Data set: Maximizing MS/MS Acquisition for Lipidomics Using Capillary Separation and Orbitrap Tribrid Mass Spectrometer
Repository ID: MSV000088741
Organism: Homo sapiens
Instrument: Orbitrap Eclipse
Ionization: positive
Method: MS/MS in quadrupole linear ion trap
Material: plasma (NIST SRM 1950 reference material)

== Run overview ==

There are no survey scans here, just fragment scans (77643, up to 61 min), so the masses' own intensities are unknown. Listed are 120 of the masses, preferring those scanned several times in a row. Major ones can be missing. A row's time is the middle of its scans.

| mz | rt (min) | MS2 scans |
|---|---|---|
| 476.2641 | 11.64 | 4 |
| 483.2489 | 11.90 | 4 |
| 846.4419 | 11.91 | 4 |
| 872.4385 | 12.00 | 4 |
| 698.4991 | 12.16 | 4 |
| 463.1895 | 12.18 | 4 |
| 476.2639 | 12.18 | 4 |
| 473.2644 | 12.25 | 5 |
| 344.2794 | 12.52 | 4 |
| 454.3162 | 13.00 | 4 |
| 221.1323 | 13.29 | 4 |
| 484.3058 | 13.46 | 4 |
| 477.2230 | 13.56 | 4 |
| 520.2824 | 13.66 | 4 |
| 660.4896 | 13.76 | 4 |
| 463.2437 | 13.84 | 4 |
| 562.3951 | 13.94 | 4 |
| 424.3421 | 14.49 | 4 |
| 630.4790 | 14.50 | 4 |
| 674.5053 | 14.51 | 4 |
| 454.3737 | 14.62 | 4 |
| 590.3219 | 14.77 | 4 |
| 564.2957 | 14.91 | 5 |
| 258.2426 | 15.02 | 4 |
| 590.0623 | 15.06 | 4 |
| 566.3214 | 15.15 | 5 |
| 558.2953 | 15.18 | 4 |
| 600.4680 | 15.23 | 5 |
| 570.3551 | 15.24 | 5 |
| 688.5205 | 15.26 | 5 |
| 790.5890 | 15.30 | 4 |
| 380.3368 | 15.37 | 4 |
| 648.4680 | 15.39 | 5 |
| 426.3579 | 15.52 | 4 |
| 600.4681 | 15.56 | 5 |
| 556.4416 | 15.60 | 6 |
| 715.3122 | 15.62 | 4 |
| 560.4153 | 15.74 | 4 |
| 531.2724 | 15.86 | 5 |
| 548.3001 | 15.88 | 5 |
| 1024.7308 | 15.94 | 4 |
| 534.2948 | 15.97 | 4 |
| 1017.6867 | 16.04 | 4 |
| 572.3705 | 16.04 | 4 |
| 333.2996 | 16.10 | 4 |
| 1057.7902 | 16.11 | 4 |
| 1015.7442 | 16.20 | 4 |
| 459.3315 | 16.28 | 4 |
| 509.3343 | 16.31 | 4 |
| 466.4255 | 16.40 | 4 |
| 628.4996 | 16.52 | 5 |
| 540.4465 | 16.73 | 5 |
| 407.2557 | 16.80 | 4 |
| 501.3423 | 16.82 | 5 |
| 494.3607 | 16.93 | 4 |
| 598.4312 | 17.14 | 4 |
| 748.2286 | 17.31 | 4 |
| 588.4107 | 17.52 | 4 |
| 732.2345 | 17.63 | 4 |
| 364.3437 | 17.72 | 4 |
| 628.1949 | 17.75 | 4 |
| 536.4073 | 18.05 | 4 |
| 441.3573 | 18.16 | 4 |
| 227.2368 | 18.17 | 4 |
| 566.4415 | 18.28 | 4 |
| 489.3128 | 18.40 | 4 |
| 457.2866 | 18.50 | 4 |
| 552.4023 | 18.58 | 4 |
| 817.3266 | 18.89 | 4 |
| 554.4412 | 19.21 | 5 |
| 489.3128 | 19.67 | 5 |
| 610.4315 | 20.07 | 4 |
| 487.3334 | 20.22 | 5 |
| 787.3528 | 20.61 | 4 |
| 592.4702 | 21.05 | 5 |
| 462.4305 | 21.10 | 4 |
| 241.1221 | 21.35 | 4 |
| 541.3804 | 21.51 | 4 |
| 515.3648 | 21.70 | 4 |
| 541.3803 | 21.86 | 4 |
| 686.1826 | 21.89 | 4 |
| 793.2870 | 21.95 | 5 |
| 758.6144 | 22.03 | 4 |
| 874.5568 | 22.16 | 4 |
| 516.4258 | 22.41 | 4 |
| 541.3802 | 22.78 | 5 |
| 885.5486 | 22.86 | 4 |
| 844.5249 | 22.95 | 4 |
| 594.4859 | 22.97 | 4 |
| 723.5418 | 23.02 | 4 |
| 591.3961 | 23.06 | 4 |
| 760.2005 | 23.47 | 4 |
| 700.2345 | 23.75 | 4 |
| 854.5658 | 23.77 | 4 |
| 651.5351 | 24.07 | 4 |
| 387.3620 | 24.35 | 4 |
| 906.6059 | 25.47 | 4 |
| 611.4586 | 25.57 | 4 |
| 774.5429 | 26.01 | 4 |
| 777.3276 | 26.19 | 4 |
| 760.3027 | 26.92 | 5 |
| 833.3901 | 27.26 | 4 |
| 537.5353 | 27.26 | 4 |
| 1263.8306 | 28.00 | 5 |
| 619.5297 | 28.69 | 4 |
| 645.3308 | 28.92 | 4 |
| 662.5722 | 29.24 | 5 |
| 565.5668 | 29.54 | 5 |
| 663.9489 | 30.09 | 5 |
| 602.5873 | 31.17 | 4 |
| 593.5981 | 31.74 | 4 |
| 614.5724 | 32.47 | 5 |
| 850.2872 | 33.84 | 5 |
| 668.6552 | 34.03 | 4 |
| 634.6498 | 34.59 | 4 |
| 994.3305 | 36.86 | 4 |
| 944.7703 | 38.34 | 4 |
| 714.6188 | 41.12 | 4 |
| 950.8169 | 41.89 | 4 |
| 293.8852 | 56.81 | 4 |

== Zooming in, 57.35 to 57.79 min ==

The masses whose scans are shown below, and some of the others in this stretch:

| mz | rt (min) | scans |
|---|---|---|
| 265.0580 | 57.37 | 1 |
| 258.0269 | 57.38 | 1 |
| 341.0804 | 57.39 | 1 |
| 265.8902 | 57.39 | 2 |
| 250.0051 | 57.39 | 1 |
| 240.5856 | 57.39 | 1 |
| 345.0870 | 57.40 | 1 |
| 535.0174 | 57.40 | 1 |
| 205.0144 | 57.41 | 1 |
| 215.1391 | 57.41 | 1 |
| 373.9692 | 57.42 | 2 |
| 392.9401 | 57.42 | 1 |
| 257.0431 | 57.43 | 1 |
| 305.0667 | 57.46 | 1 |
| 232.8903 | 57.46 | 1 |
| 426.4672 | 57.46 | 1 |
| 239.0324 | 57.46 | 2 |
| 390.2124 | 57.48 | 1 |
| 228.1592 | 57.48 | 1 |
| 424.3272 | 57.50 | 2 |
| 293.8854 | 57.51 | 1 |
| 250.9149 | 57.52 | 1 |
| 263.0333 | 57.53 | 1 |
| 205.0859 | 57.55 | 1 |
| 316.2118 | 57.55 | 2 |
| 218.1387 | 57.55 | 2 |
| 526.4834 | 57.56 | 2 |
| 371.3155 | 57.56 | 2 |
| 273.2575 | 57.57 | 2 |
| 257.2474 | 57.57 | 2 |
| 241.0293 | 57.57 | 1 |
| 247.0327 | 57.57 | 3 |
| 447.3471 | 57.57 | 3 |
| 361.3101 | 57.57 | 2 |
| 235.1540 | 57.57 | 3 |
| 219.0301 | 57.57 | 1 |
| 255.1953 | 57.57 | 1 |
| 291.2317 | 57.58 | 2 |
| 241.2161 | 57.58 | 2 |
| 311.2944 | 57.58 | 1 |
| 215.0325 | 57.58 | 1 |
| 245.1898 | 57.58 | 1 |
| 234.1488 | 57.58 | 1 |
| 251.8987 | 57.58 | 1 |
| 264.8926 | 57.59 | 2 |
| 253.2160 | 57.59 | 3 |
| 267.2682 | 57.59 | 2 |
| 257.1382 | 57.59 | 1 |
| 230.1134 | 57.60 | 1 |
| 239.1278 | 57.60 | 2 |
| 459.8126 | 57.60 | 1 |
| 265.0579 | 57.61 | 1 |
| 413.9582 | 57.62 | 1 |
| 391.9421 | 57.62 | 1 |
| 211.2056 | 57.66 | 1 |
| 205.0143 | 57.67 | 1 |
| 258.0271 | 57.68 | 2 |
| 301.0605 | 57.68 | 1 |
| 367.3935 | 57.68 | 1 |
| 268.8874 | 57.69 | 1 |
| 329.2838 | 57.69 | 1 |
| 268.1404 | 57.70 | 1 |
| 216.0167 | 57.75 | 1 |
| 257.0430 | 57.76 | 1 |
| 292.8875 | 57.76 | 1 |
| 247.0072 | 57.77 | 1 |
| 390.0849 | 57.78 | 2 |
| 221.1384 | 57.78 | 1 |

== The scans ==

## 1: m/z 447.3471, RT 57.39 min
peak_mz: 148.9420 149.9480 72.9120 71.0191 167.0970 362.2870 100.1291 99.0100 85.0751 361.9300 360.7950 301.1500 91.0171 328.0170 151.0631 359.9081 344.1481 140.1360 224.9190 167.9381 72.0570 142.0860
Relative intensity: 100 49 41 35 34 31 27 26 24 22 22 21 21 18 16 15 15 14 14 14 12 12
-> Best ion formula, uncertain: C28H47O4+. Much of the strong signal is not assigned to this ion.

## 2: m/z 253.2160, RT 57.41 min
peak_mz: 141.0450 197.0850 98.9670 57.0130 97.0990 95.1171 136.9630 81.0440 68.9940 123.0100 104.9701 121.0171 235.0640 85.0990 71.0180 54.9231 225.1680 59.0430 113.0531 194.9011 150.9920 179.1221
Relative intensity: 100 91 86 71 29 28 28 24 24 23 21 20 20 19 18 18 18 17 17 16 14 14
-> Not annotated.

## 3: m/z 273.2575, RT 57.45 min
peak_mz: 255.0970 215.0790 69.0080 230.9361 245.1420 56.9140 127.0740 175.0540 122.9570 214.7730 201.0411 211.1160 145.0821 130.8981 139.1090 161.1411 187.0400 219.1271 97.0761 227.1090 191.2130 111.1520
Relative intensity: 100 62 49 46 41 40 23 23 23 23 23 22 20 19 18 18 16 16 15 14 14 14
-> No confident match or formula.

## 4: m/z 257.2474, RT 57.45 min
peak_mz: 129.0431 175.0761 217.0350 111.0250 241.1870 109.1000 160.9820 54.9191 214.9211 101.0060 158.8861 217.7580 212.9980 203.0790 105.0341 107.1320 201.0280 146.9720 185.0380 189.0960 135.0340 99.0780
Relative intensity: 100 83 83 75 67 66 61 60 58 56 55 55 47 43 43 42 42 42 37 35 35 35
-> Best ion formula, uncertain: C16H33O2+. Much of the strong signal is not assigned to this ion.

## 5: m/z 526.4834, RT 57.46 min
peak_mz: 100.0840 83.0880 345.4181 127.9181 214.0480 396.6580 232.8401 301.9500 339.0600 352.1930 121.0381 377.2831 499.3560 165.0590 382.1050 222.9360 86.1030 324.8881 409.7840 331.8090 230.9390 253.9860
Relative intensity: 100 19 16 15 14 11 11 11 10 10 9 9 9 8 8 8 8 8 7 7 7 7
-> Best ion formula, uncertain: C32H64NO4+. This scan alone may not settle the call. Much of the strong signal is not assigned to this ion.

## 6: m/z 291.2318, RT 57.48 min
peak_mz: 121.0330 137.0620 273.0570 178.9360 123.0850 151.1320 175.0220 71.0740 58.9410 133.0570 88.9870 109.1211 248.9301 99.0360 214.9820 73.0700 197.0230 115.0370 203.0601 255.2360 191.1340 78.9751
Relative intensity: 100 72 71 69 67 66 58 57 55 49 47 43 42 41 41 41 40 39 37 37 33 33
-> Best ion formula, uncertain: C19H31O2+. Much of the strong signal is not assigned to this ion.

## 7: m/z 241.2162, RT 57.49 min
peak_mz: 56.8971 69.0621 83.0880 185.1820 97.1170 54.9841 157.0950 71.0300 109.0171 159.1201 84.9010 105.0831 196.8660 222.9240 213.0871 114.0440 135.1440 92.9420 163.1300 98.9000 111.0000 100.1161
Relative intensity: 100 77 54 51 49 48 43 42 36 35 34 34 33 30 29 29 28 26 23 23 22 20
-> Best ion formula, uncertain: C15H29O2+. Much of the strong signal is not assigned to this ion.

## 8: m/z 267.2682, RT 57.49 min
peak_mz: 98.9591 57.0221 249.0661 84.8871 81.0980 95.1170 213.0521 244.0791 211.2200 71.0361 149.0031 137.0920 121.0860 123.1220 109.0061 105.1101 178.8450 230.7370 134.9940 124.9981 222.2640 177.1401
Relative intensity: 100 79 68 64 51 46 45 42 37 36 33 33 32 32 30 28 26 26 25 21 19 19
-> Not annotated.

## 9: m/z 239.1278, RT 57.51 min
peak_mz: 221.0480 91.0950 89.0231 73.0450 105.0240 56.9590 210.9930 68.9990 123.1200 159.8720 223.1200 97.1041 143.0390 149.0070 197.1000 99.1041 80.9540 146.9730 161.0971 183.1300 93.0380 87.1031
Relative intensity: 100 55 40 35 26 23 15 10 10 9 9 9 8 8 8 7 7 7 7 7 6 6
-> Ion formula C13H19O4+; adduct and structure open. This scan alone may not settle the call. Much of the strong signal is not assigned to this ion.

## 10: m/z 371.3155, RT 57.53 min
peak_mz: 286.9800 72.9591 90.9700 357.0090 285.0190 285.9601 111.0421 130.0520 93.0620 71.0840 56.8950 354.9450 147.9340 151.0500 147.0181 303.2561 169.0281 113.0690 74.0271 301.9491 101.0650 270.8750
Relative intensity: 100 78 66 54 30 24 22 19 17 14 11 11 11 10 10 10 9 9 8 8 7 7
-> Best ion formula, uncertain: C22H43O4+. This ion alone may not settle the call. Much of the strong signal is not assigned to this ion.

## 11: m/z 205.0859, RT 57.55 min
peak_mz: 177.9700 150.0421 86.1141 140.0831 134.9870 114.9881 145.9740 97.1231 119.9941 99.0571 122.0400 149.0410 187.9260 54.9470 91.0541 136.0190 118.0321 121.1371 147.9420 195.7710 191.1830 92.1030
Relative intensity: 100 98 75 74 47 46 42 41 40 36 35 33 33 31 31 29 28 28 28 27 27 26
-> Best ion formula, uncertain: C12H13O3+. Much of the strong signal is not assigned to this ion.

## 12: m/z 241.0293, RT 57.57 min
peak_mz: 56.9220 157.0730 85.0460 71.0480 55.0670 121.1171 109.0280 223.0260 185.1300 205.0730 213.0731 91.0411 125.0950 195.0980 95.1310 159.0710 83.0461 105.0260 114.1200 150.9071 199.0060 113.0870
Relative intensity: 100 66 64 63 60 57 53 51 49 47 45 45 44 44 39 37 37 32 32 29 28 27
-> Unassigned.

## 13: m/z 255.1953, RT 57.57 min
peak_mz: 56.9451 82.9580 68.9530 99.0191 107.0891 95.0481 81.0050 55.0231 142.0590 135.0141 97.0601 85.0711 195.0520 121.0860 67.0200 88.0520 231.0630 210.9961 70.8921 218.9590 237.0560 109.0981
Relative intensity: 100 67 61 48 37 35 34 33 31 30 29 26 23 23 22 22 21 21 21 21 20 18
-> Unknown.

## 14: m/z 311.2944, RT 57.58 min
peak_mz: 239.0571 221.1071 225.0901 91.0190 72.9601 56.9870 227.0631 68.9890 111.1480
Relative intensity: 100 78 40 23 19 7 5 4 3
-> Best ion formula, uncertain: C20H39O2+. Much of the strong signal is not assigned to this ion.

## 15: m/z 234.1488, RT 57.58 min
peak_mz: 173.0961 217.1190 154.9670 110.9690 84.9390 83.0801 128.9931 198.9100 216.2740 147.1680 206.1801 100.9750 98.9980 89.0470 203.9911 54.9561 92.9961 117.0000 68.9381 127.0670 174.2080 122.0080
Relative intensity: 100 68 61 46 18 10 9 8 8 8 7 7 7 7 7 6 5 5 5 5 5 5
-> Ion formula C14H20NO2+; adduct and structure open.

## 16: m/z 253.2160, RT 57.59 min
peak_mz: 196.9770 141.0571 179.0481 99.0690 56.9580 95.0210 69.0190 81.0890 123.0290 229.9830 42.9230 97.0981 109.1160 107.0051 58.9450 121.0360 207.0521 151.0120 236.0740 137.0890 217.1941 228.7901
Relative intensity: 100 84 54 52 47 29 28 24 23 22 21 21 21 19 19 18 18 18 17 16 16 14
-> Neutral losses: 2 H2O to 217.1941.

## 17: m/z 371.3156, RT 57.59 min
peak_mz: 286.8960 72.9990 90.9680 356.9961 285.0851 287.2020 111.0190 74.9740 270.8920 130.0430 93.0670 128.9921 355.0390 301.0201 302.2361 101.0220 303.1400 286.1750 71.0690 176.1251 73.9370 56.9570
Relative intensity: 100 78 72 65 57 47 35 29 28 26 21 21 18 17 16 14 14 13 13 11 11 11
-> Best ion formula, uncertain: C22H43O4+. This ion alone may not settle the call. Much of the strong signal is not assigned to this ion.

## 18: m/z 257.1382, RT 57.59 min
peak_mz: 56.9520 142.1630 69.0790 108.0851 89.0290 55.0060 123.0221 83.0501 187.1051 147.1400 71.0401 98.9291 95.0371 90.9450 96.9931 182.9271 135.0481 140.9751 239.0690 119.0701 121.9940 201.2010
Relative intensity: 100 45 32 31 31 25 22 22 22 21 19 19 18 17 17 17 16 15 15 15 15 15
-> Not annotated.

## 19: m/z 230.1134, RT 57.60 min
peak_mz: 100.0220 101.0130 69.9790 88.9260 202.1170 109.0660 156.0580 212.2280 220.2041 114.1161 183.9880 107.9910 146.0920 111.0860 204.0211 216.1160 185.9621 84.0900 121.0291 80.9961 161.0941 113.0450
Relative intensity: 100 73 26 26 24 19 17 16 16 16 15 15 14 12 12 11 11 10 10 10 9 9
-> Neutral losses: CO to 202.1170.

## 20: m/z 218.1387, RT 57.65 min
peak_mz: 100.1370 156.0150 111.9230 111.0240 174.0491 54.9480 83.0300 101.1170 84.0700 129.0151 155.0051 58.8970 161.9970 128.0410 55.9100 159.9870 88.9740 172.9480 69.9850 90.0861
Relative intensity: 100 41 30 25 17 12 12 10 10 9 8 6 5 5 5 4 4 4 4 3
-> Best ion formula, uncertain: C10H20NO4+. Much of the strong signal is not assigned to this ion.

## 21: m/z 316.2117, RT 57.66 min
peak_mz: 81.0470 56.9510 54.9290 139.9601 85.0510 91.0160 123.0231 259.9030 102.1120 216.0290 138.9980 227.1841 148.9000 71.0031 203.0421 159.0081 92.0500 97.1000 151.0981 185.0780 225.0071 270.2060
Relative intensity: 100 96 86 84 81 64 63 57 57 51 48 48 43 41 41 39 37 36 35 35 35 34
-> Neutral losses: CH2O2 to 270.2060.

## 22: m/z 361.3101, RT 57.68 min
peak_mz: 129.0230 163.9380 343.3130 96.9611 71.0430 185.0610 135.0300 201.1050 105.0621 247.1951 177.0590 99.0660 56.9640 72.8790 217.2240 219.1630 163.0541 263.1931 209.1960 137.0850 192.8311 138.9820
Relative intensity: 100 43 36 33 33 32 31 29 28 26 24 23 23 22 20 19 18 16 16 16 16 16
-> No annotation.

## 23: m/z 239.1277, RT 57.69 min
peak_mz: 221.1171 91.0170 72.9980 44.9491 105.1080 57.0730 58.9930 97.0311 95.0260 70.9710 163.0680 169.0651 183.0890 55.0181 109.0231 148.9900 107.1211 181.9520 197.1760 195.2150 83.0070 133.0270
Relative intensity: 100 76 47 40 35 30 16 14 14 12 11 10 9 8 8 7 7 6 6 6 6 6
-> Ion formula C13H19O4+; adduct and structure open.

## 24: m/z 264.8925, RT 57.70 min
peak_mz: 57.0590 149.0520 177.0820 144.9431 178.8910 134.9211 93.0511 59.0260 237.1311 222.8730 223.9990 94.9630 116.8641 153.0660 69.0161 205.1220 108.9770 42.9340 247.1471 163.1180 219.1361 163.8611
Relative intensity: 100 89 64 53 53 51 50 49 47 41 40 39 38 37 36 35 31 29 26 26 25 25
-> Neutral losses: C3H2O3 to 178.8910.

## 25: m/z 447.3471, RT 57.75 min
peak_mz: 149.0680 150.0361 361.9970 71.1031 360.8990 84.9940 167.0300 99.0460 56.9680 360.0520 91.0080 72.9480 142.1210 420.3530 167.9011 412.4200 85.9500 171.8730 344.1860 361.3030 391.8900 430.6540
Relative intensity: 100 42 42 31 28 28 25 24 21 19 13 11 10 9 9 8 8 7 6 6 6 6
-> Best ion formula, uncertain: C28H47O4+. Much of the strong signal is not assigned to this ion.

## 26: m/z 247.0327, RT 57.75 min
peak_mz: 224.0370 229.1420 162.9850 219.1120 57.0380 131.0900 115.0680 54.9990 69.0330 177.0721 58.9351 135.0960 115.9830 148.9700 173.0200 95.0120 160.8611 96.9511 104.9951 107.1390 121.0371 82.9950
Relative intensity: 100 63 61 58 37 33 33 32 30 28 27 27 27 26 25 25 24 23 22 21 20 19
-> No annotation.

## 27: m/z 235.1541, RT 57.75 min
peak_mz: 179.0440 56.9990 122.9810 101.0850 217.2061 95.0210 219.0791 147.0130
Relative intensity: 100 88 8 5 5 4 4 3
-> Ion formula C11H23O5+; adduct and structure open. This scan alone may not settle the call.

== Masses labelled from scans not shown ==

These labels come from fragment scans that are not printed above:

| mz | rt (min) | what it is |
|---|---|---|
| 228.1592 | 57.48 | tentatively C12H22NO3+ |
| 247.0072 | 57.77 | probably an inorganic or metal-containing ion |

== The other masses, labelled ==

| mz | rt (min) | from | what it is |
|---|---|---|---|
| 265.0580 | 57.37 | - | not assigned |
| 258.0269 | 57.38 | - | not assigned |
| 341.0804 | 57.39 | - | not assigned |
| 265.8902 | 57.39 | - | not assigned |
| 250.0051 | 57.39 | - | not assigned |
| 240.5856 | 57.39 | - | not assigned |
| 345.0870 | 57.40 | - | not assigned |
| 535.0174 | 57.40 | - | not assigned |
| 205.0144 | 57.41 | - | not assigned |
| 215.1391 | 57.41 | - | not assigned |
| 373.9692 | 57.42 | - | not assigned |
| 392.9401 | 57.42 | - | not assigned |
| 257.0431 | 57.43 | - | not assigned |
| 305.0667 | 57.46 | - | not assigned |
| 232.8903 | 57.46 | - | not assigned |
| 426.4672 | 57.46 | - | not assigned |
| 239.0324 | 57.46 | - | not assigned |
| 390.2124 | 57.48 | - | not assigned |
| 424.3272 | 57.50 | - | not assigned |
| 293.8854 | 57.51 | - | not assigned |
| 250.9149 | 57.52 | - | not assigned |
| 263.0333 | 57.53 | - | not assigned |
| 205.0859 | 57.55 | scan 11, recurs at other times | tentatively C12H13O3+ (the spectrum may be mixed) (perhaps background, or a peak's tail) |
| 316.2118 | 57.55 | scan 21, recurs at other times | not assigned (perhaps background, or a peak's tail) |
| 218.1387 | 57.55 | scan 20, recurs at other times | tentatively C10H20NO4+ (the spectrum may be mixed) (perhaps background, or a peak's tail) |
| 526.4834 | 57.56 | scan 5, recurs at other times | tentatively C32H64NO4+ (the spectrum may be mixed) (perhaps background, or a peak's tail) |
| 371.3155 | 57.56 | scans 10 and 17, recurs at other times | tentatively C22H43O4+ (the spectrum may be mixed) (perhaps background, or a peak's tail) |
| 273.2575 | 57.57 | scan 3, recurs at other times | not assigned (perhaps background, or a peak's tail) |
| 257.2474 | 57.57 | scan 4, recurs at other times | tentatively C16H33O2+ (the spectrum may be mixed) (perhaps background, or a peak's tail) |
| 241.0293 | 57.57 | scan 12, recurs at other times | not assigned (perhaps background, or a peak's tail) |
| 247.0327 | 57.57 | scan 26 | not assigned |
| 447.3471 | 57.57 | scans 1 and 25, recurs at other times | tentatively C28H47O4+ (the spectrum may be mixed) (perhaps background, or a peak's tail) |
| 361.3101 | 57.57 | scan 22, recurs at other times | not assigned (perhaps background, or a peak's tail) |
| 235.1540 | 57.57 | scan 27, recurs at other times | probably C11H23O5+ (perhaps background, or a peak's tail) |
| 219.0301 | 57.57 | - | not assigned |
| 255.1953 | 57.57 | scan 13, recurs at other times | not assigned (perhaps background, or a peak's tail) |
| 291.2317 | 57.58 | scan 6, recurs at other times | tentatively C19H31O2+ (the spectrum may be mixed) (perhaps background, or a peak's tail) |
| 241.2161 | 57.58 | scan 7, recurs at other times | tentatively C15H29O2+ (the spectrum may be mixed) (perhaps background, or a peak's tail) |
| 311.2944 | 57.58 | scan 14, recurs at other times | tentatively C20H39O2+ (the spectrum may be mixed) (perhaps background, or a peak's tail) |
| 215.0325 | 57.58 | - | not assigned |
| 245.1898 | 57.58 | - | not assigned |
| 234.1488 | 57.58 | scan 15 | probably C14H20NO2+ |
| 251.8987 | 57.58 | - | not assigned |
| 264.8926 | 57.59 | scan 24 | not assigned |
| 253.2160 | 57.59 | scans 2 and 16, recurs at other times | not assigned (perhaps background, or a peak's tail) |
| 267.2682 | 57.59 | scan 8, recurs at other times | not assigned (perhaps background, or a peak's tail) |
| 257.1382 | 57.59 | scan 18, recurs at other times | not assigned (perhaps background, or a peak's tail) |
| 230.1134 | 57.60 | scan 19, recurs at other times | not assigned (perhaps background, or a peak's tail) |
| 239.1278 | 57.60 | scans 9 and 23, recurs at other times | probably C13H19O4+ (the spectrum may be mixed) (perhaps background, or a peak's tail) |
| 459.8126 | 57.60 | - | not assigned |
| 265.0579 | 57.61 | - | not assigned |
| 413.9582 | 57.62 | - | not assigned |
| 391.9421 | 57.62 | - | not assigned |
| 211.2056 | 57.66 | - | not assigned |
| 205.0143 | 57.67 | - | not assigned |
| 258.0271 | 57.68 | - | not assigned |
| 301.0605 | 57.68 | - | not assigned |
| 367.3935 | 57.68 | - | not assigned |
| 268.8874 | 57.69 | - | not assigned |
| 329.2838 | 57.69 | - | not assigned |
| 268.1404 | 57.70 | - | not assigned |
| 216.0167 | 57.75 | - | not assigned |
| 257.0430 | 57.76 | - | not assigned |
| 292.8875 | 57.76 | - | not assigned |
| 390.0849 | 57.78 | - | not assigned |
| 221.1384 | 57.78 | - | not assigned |